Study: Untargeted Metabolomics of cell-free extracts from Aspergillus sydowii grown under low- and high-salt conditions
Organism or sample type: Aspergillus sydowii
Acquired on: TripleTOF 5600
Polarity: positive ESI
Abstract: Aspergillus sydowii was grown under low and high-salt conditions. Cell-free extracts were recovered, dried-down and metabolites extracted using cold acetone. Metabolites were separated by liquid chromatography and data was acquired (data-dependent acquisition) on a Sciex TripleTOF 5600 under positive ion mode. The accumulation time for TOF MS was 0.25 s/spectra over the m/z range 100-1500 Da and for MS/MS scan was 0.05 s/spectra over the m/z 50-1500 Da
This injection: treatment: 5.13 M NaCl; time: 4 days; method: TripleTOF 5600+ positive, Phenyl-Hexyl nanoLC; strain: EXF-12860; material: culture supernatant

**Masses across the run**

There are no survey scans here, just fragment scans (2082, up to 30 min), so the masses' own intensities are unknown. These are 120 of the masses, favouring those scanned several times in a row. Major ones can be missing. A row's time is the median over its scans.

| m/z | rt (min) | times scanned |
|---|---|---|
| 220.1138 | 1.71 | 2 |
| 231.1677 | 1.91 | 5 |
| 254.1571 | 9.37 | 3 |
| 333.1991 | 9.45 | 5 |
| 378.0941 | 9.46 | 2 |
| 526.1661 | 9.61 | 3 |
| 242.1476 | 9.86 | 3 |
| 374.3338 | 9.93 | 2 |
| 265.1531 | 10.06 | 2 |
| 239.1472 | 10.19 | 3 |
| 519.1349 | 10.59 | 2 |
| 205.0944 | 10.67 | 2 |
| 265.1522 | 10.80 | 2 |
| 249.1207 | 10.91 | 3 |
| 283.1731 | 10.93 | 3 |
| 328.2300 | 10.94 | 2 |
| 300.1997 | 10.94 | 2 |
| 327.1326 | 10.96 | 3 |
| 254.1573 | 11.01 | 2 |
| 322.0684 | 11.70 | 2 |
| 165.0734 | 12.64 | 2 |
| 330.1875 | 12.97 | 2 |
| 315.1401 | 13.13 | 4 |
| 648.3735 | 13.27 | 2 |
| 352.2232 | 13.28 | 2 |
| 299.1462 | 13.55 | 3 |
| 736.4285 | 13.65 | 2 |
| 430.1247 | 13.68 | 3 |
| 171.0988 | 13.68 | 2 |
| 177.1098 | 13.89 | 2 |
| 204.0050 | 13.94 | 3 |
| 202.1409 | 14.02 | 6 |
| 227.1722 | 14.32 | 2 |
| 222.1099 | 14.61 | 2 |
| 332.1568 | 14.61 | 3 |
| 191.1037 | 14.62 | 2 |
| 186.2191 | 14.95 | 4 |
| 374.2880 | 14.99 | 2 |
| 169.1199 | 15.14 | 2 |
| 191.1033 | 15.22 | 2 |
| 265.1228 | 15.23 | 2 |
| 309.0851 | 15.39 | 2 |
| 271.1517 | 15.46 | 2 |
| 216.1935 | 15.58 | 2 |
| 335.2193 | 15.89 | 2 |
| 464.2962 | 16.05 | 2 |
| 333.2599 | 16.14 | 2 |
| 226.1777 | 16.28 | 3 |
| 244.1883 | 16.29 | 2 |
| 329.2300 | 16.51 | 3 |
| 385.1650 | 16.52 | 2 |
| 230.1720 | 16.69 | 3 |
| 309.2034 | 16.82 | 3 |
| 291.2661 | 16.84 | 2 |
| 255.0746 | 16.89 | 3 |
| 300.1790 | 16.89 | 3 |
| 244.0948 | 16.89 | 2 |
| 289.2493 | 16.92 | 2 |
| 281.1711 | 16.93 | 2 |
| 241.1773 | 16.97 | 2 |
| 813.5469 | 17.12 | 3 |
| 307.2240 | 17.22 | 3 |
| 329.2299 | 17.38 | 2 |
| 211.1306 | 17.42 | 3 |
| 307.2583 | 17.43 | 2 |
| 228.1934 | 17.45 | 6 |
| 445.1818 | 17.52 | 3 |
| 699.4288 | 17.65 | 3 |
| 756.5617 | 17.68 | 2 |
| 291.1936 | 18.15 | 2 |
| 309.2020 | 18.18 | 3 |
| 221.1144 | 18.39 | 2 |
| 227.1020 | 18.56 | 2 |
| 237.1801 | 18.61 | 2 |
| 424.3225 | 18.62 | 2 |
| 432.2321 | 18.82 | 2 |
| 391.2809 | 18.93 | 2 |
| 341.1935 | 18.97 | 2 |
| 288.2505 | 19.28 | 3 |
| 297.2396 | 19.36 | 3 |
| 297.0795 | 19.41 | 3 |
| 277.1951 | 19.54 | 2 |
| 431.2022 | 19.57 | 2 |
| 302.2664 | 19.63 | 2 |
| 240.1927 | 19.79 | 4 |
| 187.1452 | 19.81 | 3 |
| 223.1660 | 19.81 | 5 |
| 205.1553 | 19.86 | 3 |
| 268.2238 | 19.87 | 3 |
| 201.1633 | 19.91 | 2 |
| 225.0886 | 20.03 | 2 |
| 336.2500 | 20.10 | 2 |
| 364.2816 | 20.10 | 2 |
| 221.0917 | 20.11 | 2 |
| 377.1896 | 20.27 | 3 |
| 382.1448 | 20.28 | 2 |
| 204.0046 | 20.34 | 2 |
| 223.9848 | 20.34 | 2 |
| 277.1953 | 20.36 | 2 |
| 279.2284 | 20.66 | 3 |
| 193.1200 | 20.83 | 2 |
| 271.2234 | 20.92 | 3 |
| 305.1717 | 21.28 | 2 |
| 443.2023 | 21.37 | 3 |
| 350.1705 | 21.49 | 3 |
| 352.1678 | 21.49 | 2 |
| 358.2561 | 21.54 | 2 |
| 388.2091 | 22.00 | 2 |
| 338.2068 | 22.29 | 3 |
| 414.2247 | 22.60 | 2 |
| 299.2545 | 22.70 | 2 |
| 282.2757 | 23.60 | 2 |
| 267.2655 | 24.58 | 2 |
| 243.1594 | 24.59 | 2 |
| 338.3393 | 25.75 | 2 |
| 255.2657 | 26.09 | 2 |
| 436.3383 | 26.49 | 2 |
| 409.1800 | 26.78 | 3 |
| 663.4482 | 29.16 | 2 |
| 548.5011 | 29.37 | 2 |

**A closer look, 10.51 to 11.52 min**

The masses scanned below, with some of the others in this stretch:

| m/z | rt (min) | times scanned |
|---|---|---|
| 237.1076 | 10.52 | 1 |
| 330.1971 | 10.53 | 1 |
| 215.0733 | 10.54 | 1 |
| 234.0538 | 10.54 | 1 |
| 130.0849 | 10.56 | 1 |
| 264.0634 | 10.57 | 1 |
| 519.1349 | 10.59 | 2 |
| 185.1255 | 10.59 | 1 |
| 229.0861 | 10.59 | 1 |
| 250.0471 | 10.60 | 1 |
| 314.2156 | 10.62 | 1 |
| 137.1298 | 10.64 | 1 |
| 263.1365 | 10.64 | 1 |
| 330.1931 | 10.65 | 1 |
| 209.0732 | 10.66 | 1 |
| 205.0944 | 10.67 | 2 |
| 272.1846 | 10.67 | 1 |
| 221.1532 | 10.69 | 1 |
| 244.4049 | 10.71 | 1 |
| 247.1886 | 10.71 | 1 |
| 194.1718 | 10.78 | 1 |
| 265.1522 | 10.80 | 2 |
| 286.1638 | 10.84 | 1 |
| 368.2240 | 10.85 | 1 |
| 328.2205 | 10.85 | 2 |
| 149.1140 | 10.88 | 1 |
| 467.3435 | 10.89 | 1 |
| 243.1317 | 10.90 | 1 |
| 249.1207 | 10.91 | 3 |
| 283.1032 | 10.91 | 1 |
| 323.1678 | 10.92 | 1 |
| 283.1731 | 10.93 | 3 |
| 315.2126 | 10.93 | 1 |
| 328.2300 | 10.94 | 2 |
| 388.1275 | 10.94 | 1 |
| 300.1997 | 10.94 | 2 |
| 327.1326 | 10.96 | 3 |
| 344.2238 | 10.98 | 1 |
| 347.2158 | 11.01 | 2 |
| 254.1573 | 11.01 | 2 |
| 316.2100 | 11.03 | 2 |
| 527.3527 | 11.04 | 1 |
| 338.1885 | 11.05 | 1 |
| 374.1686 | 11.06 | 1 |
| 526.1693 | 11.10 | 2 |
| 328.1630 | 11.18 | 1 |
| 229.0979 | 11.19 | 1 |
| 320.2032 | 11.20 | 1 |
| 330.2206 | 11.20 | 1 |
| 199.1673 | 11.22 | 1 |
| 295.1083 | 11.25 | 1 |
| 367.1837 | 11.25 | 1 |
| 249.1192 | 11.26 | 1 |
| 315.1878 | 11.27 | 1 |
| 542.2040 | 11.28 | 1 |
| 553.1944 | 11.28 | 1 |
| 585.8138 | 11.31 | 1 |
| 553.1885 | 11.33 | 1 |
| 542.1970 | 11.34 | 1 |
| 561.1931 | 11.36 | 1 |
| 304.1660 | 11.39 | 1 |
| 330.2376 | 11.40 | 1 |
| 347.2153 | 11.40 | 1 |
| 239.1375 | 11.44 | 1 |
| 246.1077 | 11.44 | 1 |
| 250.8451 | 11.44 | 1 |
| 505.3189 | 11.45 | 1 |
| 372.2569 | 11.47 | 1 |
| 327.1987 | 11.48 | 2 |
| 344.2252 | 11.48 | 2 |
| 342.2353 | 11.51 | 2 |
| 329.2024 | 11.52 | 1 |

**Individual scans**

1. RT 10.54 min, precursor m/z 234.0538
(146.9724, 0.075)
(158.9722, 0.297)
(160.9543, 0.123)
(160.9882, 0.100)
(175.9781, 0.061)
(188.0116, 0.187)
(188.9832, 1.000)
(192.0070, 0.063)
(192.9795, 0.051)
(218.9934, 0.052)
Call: Probably not a sample metabolite as such: iron adduct ion, FeC8H18O4+.

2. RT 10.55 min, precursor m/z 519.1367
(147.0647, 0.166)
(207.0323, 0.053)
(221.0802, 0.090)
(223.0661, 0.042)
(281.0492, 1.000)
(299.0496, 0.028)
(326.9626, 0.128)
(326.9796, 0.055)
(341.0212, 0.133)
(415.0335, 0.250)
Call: Likely siloxane background ion.

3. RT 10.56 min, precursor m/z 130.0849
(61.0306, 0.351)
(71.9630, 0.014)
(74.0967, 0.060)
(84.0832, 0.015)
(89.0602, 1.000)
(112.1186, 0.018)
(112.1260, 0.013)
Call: The ion is C6H12NO2+.
Peak assignments: 89.0602 C4H9O2+ (loss of C2H3N); 74.0967 C4H12N+ (loss of C2O2)

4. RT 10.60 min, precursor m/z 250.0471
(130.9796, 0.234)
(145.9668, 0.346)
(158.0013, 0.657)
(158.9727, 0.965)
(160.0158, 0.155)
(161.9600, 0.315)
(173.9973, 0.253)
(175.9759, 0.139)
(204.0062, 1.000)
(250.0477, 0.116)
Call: Neutral losses: C2H6O to 204.0062. Candidate ion formulas, none certain: C7H12N3O5S+, score 0.40.

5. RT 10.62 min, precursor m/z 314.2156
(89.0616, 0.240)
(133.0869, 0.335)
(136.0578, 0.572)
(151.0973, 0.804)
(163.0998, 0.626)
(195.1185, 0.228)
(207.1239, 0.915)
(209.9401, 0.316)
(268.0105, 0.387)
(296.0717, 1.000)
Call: Tentative composition C13H32NO7+. This spectrum alone may not be enough to confirm it.

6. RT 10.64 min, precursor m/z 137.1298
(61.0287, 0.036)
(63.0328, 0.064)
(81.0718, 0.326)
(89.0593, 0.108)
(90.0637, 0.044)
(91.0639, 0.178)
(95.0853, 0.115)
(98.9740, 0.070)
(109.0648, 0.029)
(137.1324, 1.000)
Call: Unassigned.

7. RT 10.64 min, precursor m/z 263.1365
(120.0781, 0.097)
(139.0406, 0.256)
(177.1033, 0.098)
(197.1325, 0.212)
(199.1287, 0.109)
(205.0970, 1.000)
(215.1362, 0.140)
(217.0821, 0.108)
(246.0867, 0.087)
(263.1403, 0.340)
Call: Tentative composition C14H19N2O3+.
Peak assignments: 263.1403 precursor; 205.0970 C11H13N2O2+ (loss of C3H6O)

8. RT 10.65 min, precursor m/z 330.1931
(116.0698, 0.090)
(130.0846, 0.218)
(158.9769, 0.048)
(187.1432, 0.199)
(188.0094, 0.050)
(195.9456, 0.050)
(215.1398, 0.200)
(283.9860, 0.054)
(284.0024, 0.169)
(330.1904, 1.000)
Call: Low-mass fragments fit 116.0698 C5H10NO2+.

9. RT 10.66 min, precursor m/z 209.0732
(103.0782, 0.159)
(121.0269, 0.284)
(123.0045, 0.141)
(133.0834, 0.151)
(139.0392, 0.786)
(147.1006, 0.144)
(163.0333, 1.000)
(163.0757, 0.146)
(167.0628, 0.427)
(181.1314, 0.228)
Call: Neutral losses: C2H2O to 167.0628, C2H6O to 163.0333.

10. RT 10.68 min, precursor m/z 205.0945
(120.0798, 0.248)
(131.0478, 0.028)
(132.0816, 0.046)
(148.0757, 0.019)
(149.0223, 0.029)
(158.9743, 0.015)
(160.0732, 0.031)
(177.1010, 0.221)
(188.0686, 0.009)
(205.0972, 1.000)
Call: Ion C11H13N2O2+, likely [M+H]+ of C11H12N2O2; structure open. Likely class: Carboxylic acids and derivatives.
Peak assignments: 205.0972 precursor; 177.1010 C10H13N2O+ (loss of CO); 148.0757 C9H10NO+ (loss of C2H3NO); 132.0816 C9H10N+ (loss of C2H3NO2); 120.0798 C8H10N+ (loss of C3H3NO2)
Chance of each structure for C11H12N2O2 [M+H]+: O=C1CNC(=O)C(Cc2ccccc2)N1: 8%; N-(2-oxo-4-phenylpyrrolidin-3-yl)formamide, O=CNC1C(=O)NCC1c1ccccc1: 3%; none of these: 89%

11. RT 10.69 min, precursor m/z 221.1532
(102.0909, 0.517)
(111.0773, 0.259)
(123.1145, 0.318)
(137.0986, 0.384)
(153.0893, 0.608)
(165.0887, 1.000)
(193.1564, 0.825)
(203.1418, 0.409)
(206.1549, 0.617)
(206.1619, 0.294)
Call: Tentative composition C14H21O2+. A better scan would help confirm this.

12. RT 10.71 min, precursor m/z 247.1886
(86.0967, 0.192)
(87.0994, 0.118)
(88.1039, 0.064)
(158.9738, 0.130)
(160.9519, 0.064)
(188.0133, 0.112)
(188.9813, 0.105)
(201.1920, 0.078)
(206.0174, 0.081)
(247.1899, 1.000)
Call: Low-mass fragments fit 86.0967 C5H12N+.

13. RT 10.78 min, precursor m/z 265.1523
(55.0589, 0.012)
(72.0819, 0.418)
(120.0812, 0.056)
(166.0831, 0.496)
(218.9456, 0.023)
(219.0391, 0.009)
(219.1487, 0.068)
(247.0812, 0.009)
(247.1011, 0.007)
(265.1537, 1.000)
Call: The ion is C14H21N2O3+. A better scan would help confirm this.

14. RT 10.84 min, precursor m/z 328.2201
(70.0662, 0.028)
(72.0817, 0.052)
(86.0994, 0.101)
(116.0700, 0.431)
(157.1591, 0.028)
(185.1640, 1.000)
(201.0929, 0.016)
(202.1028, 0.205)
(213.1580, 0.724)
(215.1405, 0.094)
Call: Ion C16H30N3O4+, likely [M+H]+ of C16H29N3O4; structure open. Likely class: Carboxylic acids and derivatives.
Peak assignments: 213.1580 C11H21N2O2+; 185.1640 C10H21N2O+; 116.0700 C5H10NO2+; 72.0817 C4H10N+
Chance of each structure for C16H29N3O4 [M+H]+: Val-Leu-Pro, CC(C)CC(NC(=O)C(N)C(C)C)C(=O)N1CCCC1C(=O)O: 29%; Val-Ile-Pro, CCC(C)C(NC(=O)C(N)C(C)C)C(=O)N1CCCC1C(=O)O: 14%; Ile-Val-Pro, CCC(C)C(N)C(=O)NC(C(=O)N1CCCC1C(=O)O)C(C)C: 6%; Leu-Val-Pro, CC(C)CC(N)C(=O)NC(C(=O)N1CCCC1C(=O)O)C(C)C: 5%; none of these: 46%

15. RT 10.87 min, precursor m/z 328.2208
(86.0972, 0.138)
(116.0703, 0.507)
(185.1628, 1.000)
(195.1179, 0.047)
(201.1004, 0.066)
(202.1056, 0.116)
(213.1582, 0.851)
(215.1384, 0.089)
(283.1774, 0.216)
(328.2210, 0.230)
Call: Ion C16H30N3O4+, likely [M+H]+ of C16H29N3O4; structure open.
Peak assignments: 328.2210 precursor; 283.1774 C15H25NO4+•; 215.1384 C10H19N2O3+; 213.1582 C11H21N2O2+; 116.0703 C5H10NO2+; 86.0972 C5H12N+

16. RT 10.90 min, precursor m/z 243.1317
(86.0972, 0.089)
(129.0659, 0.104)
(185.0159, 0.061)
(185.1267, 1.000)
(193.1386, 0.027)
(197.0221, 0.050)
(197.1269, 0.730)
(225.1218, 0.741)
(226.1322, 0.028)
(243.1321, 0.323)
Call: Tentative composition C11H19N2O4+. This spectrum alone may not be enough to confirm it.
Peak assignments: 243.1321 precursor; 225.1218 C11H17N2O3+ (loss of H2O); 197.1269 C10H17N2O2+ (loss of CH2O2); 129.0659 C5H9N2O2+; 86.0972 C5H12N+

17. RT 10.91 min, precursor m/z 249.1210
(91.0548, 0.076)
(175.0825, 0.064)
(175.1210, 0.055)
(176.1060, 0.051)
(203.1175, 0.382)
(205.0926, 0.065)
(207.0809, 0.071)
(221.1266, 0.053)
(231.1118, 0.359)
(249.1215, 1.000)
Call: Probably not a sample metabolite as such: calcium adduct ion, CaC9H23NO4+.

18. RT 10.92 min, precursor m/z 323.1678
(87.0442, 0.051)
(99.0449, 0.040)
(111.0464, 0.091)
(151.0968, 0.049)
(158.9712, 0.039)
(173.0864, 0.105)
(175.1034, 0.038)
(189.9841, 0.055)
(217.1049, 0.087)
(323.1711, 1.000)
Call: Low-mass fragments fit 99.0449 C5H7O2+, 87.0442 C4H7O2+.

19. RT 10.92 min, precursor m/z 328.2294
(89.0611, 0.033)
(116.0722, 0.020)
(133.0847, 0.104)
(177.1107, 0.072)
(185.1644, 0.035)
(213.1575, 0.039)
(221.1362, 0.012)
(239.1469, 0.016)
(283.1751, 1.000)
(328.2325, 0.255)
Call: [M+NH4]+ of C14H30O7; best candidate, uncertain: CCOCCOCCOCCOCCOCCOCCO. Likely class: Organooxygen compounds.
Peak assignments: 328.2325 precursor; 283.1751 C12H27O7+ (loss of C2H7N); 177.1107 C8H17O4+; 133.0847 C6H13O3+
Chance of each structure for C14H30O7 [M+NH4]+: CCOCCOCCOCCOCCOCCOCCO: 59%; none of these: 41%

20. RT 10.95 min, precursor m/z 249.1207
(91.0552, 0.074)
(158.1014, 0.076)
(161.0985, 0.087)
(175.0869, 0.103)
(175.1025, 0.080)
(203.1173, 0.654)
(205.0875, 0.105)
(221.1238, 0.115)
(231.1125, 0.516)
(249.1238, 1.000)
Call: Probably not a sample metabolite as such: calcium adduct ion, CaC9H23NO4+.

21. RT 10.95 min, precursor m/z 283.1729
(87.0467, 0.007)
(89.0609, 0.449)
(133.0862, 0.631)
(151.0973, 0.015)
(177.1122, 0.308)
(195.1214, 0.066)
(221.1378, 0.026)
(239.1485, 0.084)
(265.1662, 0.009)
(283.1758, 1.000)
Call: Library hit: Hexaethylene glycol; C12H26O7; [M+H]+; C(COCCO)OCCOCCOCCOCCO. Belongs to Organic oxygen compounds > Organooxygen compounds.
Peak assignments: 283.1758 precursor; 239.1485 C10H23O6+ (loss of C2H4O); 195.1214 C8H19O5+ (*OCCOCCOCCOCCO); 177.1122 C8H17O4+ (*CCOCCOCCOCCO); 151.0973 C6H15O4+ (*OCCOCCOCCO); 133.0862 C6H13O3+ (*CCOCCOCCO)

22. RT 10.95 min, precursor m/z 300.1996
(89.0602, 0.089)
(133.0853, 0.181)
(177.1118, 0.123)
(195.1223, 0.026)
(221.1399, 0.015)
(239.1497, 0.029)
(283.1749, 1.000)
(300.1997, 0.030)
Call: Elutes with scan 21, and the two masses fit one molecule, C12H26O7, as [M+H]+ there and [M+NH4]+ here. Hexaethylene glycol, OCCOCCOCCOCCOCCOCCO; C12H26O7, [M+NH4]+. No standard was run. Likely class: Organooxygen compounds.
Peak assignments: 300.1997 precursor; 283.1749 C12H27O7+ (loss of NH3); 133.0853 C6H13O3+ (*CCOCCOCCO); 89.0602 C4H9O2+ (*CCOCCO)
Chance of each structure for C12H26O7 [M+NH4]+: Hexaethylene glycol, OCCOCCOCCOCCOCCOCCO: 95%; none of these: 5%

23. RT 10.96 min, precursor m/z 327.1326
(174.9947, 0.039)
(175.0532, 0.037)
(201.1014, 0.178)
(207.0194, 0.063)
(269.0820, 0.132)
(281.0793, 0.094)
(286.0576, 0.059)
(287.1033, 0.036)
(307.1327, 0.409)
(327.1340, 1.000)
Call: Tentative composition C18H19N2O4+. This spectrum alone may not be enough to confirm it.

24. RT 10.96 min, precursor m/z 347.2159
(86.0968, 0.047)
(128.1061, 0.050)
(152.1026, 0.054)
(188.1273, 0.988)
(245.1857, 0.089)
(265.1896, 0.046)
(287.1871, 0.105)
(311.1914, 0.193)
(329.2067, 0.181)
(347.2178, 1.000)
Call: Ion C16H31N2O6+, likely [M+H]+ of C16H30N2O6; structure open. Likely class: Carboxylic acids and derivatives.
Peak assignments: 347.2178 precursor; 329.2067 C16H29N2O5+ (loss of H2O); 265.1896 C15H25N2O2+; 245.1857 C12H25N2O3+; 188.1273 C9H18NO3+; 128.1061 C7H14NO+; 86.0968 C5H12N+

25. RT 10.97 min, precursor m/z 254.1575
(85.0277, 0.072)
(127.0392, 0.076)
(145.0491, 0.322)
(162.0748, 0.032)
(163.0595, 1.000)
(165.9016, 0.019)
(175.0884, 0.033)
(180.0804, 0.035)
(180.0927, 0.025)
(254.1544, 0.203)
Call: Unknown.

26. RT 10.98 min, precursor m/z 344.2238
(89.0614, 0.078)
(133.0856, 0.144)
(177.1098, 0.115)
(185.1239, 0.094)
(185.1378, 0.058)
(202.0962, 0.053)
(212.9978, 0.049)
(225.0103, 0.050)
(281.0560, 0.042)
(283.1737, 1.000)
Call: [M+NH4]+ of C14H30O8; best candidate, uncertain: heptaethylene glycol, OCCOCCOCCOCCOCCOCCOCCO.
Peak assignments: 283.1737 C12H27O7+ (loss of C2H7NO); 133.0856 C6H13O3+
Chance of each structure for C14H30O8 [M+NH4]+: heptaethylene glycol, OCCOCCOCCOCCOCCOCCOCCO: 58%; none of these: 42%

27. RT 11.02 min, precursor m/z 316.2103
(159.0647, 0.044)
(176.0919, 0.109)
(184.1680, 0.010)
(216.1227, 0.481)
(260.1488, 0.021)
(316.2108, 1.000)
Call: [M+H]+ of C16H29NO5; best candidate, uncertain: COC(=O)CCC(=O)OCCN1C(C)(C)CC(O)CC1(C)C.
Peak assignments: 316.2108 precursor; 260.1488 C12H22NO5+ (loss of C4H8); 216.1227 C10H18NO4+; 176.0919 C7H14NO4+; 159.0647 C7H11O4+
Chance of each structure for C16H29NO5 [M+H]+: COC(=O)CCC(=O)OCCN1C(C)(C)CC(O)CC1(C)C: 64%; C=C(CC(=O)OC)OOCCN1C(C)(C)CC(O)CC1(C)C: 6%; COC(=O)CCC(=O)OCCN1C(C)(C)CCC(O)C1(C)C: 3%; none of these: 27%

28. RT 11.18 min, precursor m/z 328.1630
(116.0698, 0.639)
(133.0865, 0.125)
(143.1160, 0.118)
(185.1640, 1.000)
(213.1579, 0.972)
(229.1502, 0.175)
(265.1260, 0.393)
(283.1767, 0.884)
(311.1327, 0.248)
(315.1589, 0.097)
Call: Low-mass fragments fit 133.0865 C6H13O3+, 116.0698 C5H10NO2+.

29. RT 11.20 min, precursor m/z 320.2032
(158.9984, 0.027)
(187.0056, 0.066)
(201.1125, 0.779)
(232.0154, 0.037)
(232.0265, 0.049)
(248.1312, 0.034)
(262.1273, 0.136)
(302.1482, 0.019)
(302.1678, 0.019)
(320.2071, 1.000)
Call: Candidate ion formulas, none certain: C15H30NO6+, score 0.51. If C15H30NO6+: fragment formulas: 262.1273 C11H20NO6+, 201.1125 C10H17O4+.

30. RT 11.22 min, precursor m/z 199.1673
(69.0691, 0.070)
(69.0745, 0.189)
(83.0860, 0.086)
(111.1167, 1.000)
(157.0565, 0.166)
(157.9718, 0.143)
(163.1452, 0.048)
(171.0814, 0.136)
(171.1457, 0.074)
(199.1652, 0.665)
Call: Low-mass fragments fit 111.1167 C8H15+, 69.0691 C5H9+. Candidate ion formulas, none certain: C12H23O2+, score 0.39.

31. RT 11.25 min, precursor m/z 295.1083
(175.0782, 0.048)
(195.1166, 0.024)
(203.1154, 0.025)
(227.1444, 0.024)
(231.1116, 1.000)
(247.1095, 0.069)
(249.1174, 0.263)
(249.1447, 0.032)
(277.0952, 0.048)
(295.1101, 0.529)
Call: Tentative composition C14H19N2O3S+.
Peak assignments: 295.1101 precursor; 231.1116 C13H15N2O2+ (loss of CH4OS); 175.0782 C8H15O2S+

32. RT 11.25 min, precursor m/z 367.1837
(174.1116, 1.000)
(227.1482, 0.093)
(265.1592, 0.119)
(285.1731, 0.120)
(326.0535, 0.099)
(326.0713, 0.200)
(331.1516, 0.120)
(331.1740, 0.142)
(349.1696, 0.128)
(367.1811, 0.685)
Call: Candidate ion formulas, none certain: C18H27N2O6+, score 0.36.

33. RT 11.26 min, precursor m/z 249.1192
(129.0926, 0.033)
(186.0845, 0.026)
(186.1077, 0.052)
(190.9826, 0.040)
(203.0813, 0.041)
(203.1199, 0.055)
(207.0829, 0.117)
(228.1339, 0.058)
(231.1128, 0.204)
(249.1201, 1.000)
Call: Tentative composition C11H18N2NaO3+. This ion alone may not settle the call.

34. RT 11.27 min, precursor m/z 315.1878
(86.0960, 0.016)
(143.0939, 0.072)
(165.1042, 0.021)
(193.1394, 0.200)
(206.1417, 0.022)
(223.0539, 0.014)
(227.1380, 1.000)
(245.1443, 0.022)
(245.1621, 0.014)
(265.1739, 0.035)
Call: Candidate ion formulas, none certain: C15H27N2O5+, score 0.09.

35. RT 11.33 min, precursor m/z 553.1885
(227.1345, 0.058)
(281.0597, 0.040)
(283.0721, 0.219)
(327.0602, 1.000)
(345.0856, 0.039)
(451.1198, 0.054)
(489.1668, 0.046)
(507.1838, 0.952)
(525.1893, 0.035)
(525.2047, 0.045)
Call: Neutral losses: CH2O2 to 507.1838. Candidate ion formulas, none certain: C27H29N4O9+, score 0.25.

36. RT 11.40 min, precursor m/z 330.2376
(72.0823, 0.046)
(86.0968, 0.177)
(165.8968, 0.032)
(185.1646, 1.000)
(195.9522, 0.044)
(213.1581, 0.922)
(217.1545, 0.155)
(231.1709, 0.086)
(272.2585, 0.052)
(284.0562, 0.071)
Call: [M+H]+ of C16H31N3O4; a weak lead is Ile-Val-Val, CCC(C)C(N)C(=O)NC(C(=O)NC(C(=O)O)C(C)C)C(C)C or something close to it. Likely class: Polypeptides.
Peak assignments: 231.1709 C11H23N2O3+ (loss of C5H9NO); 217.1545 C10H21N2O3+; 213.1581 C11H21N2O2+; 185.1646 C10H21N2O+; 86.0968 C5H12N+
Chance of each structure for C16H31N3O4 [M+H]+: Ile-Val-Val, CCC(C)C(N)C(=O)NC(C(=O)NC(C(=O)O)C(C)C)C(C)C: 22%; Leu-Val-Val, CC(C)CC(N)C(=O)NC(C(=O)NC(C(=O)O)C(C)C)C(C)C: 19%; Val-Leu-Val, CC(C)CC(NC(=O)C(N)C(C)C)C(=O)NC(C(=O)O)C(C)C: 3%; none of these: 56%

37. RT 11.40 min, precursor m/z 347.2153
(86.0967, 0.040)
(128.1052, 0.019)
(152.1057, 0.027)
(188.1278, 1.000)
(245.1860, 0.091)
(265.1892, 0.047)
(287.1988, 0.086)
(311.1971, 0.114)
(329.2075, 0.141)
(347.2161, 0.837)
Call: Ion C16H31N2O6+, likely [M+H]+ of C16H30N2O6; structure open. Likely class: Carboxylic acids and derivatives.
Peak assignments: 347.2161 precursor; 329.2075 C16H29N2O5+ (loss of H2O); 311.1971 C16H27N2O4+ (loss of 2 H2O); 265.1892 C15H25N2O2+; 245.1860 C12H25N2O3+; 188.1278 C9H18NO3+; 86.0967 C5H12N+

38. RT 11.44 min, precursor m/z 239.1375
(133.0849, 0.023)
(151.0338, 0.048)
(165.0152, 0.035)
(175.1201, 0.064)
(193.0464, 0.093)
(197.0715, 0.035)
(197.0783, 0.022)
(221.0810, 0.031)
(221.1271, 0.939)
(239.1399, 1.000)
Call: Ion C12H19N2O3+, likely [M+H]+ of C12H18N2O3; structure open. A better scan would help confirm this.
Peak assignments: 239.1399 precursor; 221.1271 C12H17N2O2+ (loss of H2O)

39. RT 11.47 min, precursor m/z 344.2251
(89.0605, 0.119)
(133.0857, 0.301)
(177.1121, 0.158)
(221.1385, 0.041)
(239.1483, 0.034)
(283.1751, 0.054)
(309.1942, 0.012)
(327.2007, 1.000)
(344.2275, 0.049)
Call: heptaethylene glycol, OCCOCCOCCOCCOCCOCCOCCO; C14H30O8, [M+NH4]+. No standard was run. Likely class: Organooxygen compounds.
Peak assignments: 344.2275 precursor; 327.2007 C14H31O8+ (loss of NH3); 283.1751 C12H27O7+ (*OCCOCCOCCOCCOCCOCCO); 177.1121 C8H17O4+ (*CCOCCOCCOCCO); 133.0857 C6H13O3+ (*CCOCCOCCO); 89.0605 C4H9O2+ (*CCOCCO)
Chance of each structure for C14H30O8 [M+NH4]+: heptaethylene glycol, OCCOCCOCCOCCOCCOCCOCCO: 97%; none of these: 3%

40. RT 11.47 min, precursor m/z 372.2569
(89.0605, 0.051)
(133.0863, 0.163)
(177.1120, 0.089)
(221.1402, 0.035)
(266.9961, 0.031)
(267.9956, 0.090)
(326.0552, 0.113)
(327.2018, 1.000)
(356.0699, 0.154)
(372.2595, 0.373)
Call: Neutral losses: C2H7N to 327.2018. Low-mass fragments fit 133.0863 C6H13O3+, 89.0605 C4H9O2+.

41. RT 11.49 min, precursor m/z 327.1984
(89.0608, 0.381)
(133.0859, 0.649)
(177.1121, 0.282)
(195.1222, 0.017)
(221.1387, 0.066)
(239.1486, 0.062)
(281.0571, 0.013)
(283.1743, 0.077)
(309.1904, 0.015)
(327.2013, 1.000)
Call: Comes out with scan 39, and the two masses fit one molecule, C14H30O8, as [M+NH4]+ there and [M+H]+ here. heptaethylene glycol, OCCOCCOCCOCCOCCOCCOCCO; C14H30O8, [M+H]+. No standard was run. Likely class: Organooxygen compounds.
Peak assignments: 327.2013 precursor; 283.1743 C12H27O7+ (loss of C2H4O); 239.1486 C10H23O6+ (*OCCOCCOCCOCCOCCO); 221.1387 C10H21O5+ (*CCOCCOCCOCCOCCO); 177.1121 C8H17O4+ (*CCOCCOCCOCCO); 133.0859 C6H13O3+ (*CCOCCOCCO)
Chance of each structure for C14H30O8 [M+H]+: heptaethylene glycol, OCCOCCOCCOCCOCCOCCOCCO: 96%; none of these: 4%

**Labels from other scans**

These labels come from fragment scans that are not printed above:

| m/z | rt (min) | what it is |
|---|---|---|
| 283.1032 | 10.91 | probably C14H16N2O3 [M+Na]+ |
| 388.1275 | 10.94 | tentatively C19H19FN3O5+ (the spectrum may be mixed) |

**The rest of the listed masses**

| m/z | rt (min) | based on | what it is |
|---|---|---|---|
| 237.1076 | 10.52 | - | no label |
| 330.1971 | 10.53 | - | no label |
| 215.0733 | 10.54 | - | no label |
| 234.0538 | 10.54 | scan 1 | probably an iron adduct ion |
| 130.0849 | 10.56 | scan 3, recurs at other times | C6H12NO2+ (perhaps background, or a peak's tail) |
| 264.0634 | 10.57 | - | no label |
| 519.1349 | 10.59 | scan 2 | probably a siloxane background ion |
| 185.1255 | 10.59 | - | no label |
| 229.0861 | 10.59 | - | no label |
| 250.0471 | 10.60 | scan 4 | no label |
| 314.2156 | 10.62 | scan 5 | tentatively C13H32NO7+ |
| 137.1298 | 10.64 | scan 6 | no label |
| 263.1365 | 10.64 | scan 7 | tentatively C14H19N2O3+ |
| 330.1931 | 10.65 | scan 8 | no label |
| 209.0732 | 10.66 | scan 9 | no label |
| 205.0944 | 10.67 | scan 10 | probably C11H12N2O2 [M+H]+ |
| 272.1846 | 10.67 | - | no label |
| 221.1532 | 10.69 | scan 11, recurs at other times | tentatively C14H21O2+ (perhaps background, or a peak's tail) |
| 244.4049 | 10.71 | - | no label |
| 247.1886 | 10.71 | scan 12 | no label |
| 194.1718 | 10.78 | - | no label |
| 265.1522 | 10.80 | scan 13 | probably C14H21N2O3+ |
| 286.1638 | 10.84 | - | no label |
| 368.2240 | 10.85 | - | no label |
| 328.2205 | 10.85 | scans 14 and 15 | probably C16H29N3O4 [M+H]+ |
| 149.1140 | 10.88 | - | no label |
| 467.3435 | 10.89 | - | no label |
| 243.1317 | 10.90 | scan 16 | tentatively C11H19N2O4+ |
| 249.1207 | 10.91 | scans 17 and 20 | probably a calcium adduct ion |
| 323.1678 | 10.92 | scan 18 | no label |
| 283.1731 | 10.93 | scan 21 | putatively Hexaethylene glycol, C12H26O7 [M+H]+, usually a lab contaminant |
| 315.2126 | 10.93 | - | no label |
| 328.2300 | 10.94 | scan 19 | tentatively CCOCCOCCOCCOCCOCCOCCO, C14H30O7 [M+NH4]+, usually a lab contaminant |
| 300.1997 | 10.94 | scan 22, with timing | probably [M+NH4]+ of the molecule that gives 283.1731 (putatively Hexaethylene glycol), usually a lab contaminant |
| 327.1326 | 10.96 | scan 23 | tentatively C18H19N2O4+ |
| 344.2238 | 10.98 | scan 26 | tentatively heptaethylene glycol, C14H30O8 [M+NH4]+, usually a lab contaminant |
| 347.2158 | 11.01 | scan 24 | probably C16H30N2O6 [M+H]+ |
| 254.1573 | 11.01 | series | probably an ethoxylated polymer, one of a series with steps of C2H4O |
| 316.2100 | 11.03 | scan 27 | tentatively COC(=O)CCC(=O)OCCN1C(C)(C)CC(O)CC1(C)C, C16H29NO5 [M+H]+, usually a lab contaminant |
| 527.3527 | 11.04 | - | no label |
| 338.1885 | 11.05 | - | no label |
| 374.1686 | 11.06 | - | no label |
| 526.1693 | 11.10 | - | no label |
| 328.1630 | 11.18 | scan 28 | no label |
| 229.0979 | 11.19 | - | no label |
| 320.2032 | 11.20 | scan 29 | no label |
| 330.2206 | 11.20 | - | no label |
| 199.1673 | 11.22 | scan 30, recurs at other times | no label (perhaps background, or a peak's tail) |
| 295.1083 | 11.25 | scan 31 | tentatively C14H19N2O3S+ |
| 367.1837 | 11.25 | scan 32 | no label |
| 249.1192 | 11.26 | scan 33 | tentatively C11H18N2NaO3+ |
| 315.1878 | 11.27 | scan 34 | no label |
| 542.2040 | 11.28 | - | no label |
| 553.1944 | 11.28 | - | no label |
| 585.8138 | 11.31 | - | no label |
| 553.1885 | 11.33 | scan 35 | no label |
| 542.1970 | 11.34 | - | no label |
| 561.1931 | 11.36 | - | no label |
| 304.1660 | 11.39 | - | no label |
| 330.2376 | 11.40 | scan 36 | tentatively Ile-Val-Val or an isomer, C16H31N3O4 [M+H]+ |
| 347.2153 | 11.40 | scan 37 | probably C16H30N2O6 [M+H]+ |
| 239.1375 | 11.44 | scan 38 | probably C12H18N2O3 [M+H]+ |
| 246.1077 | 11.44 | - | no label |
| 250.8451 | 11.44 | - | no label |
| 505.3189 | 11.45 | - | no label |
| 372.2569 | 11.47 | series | probably an ethoxylated polymer, one of a series with steps of C2H4O |
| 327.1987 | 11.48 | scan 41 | heptaethylene glycol, C14H30O8 [M+H]+, usually a lab contaminant |
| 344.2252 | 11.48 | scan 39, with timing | probably [M+NH4]+ of the molecule that gives 327.1987 (heptaethylene glycol), usually a lab contaminant |
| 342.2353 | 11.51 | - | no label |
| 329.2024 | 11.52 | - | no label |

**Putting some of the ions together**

- At 10.93 min, 2 masses probably come from one molecule, putatively Hexaethylene glycol (C12H26O7), usually a lab contaminant: 283.1731 [M+H]+ and 300.1997 [M+NH4]+.
- At 11.48 min, 2 masses probably come from one molecule, heptaethylene glycol (C14H30O8), usually a lab contaminant: 327.1987 [M+H]+ and 344.2252 [M+NH4]+.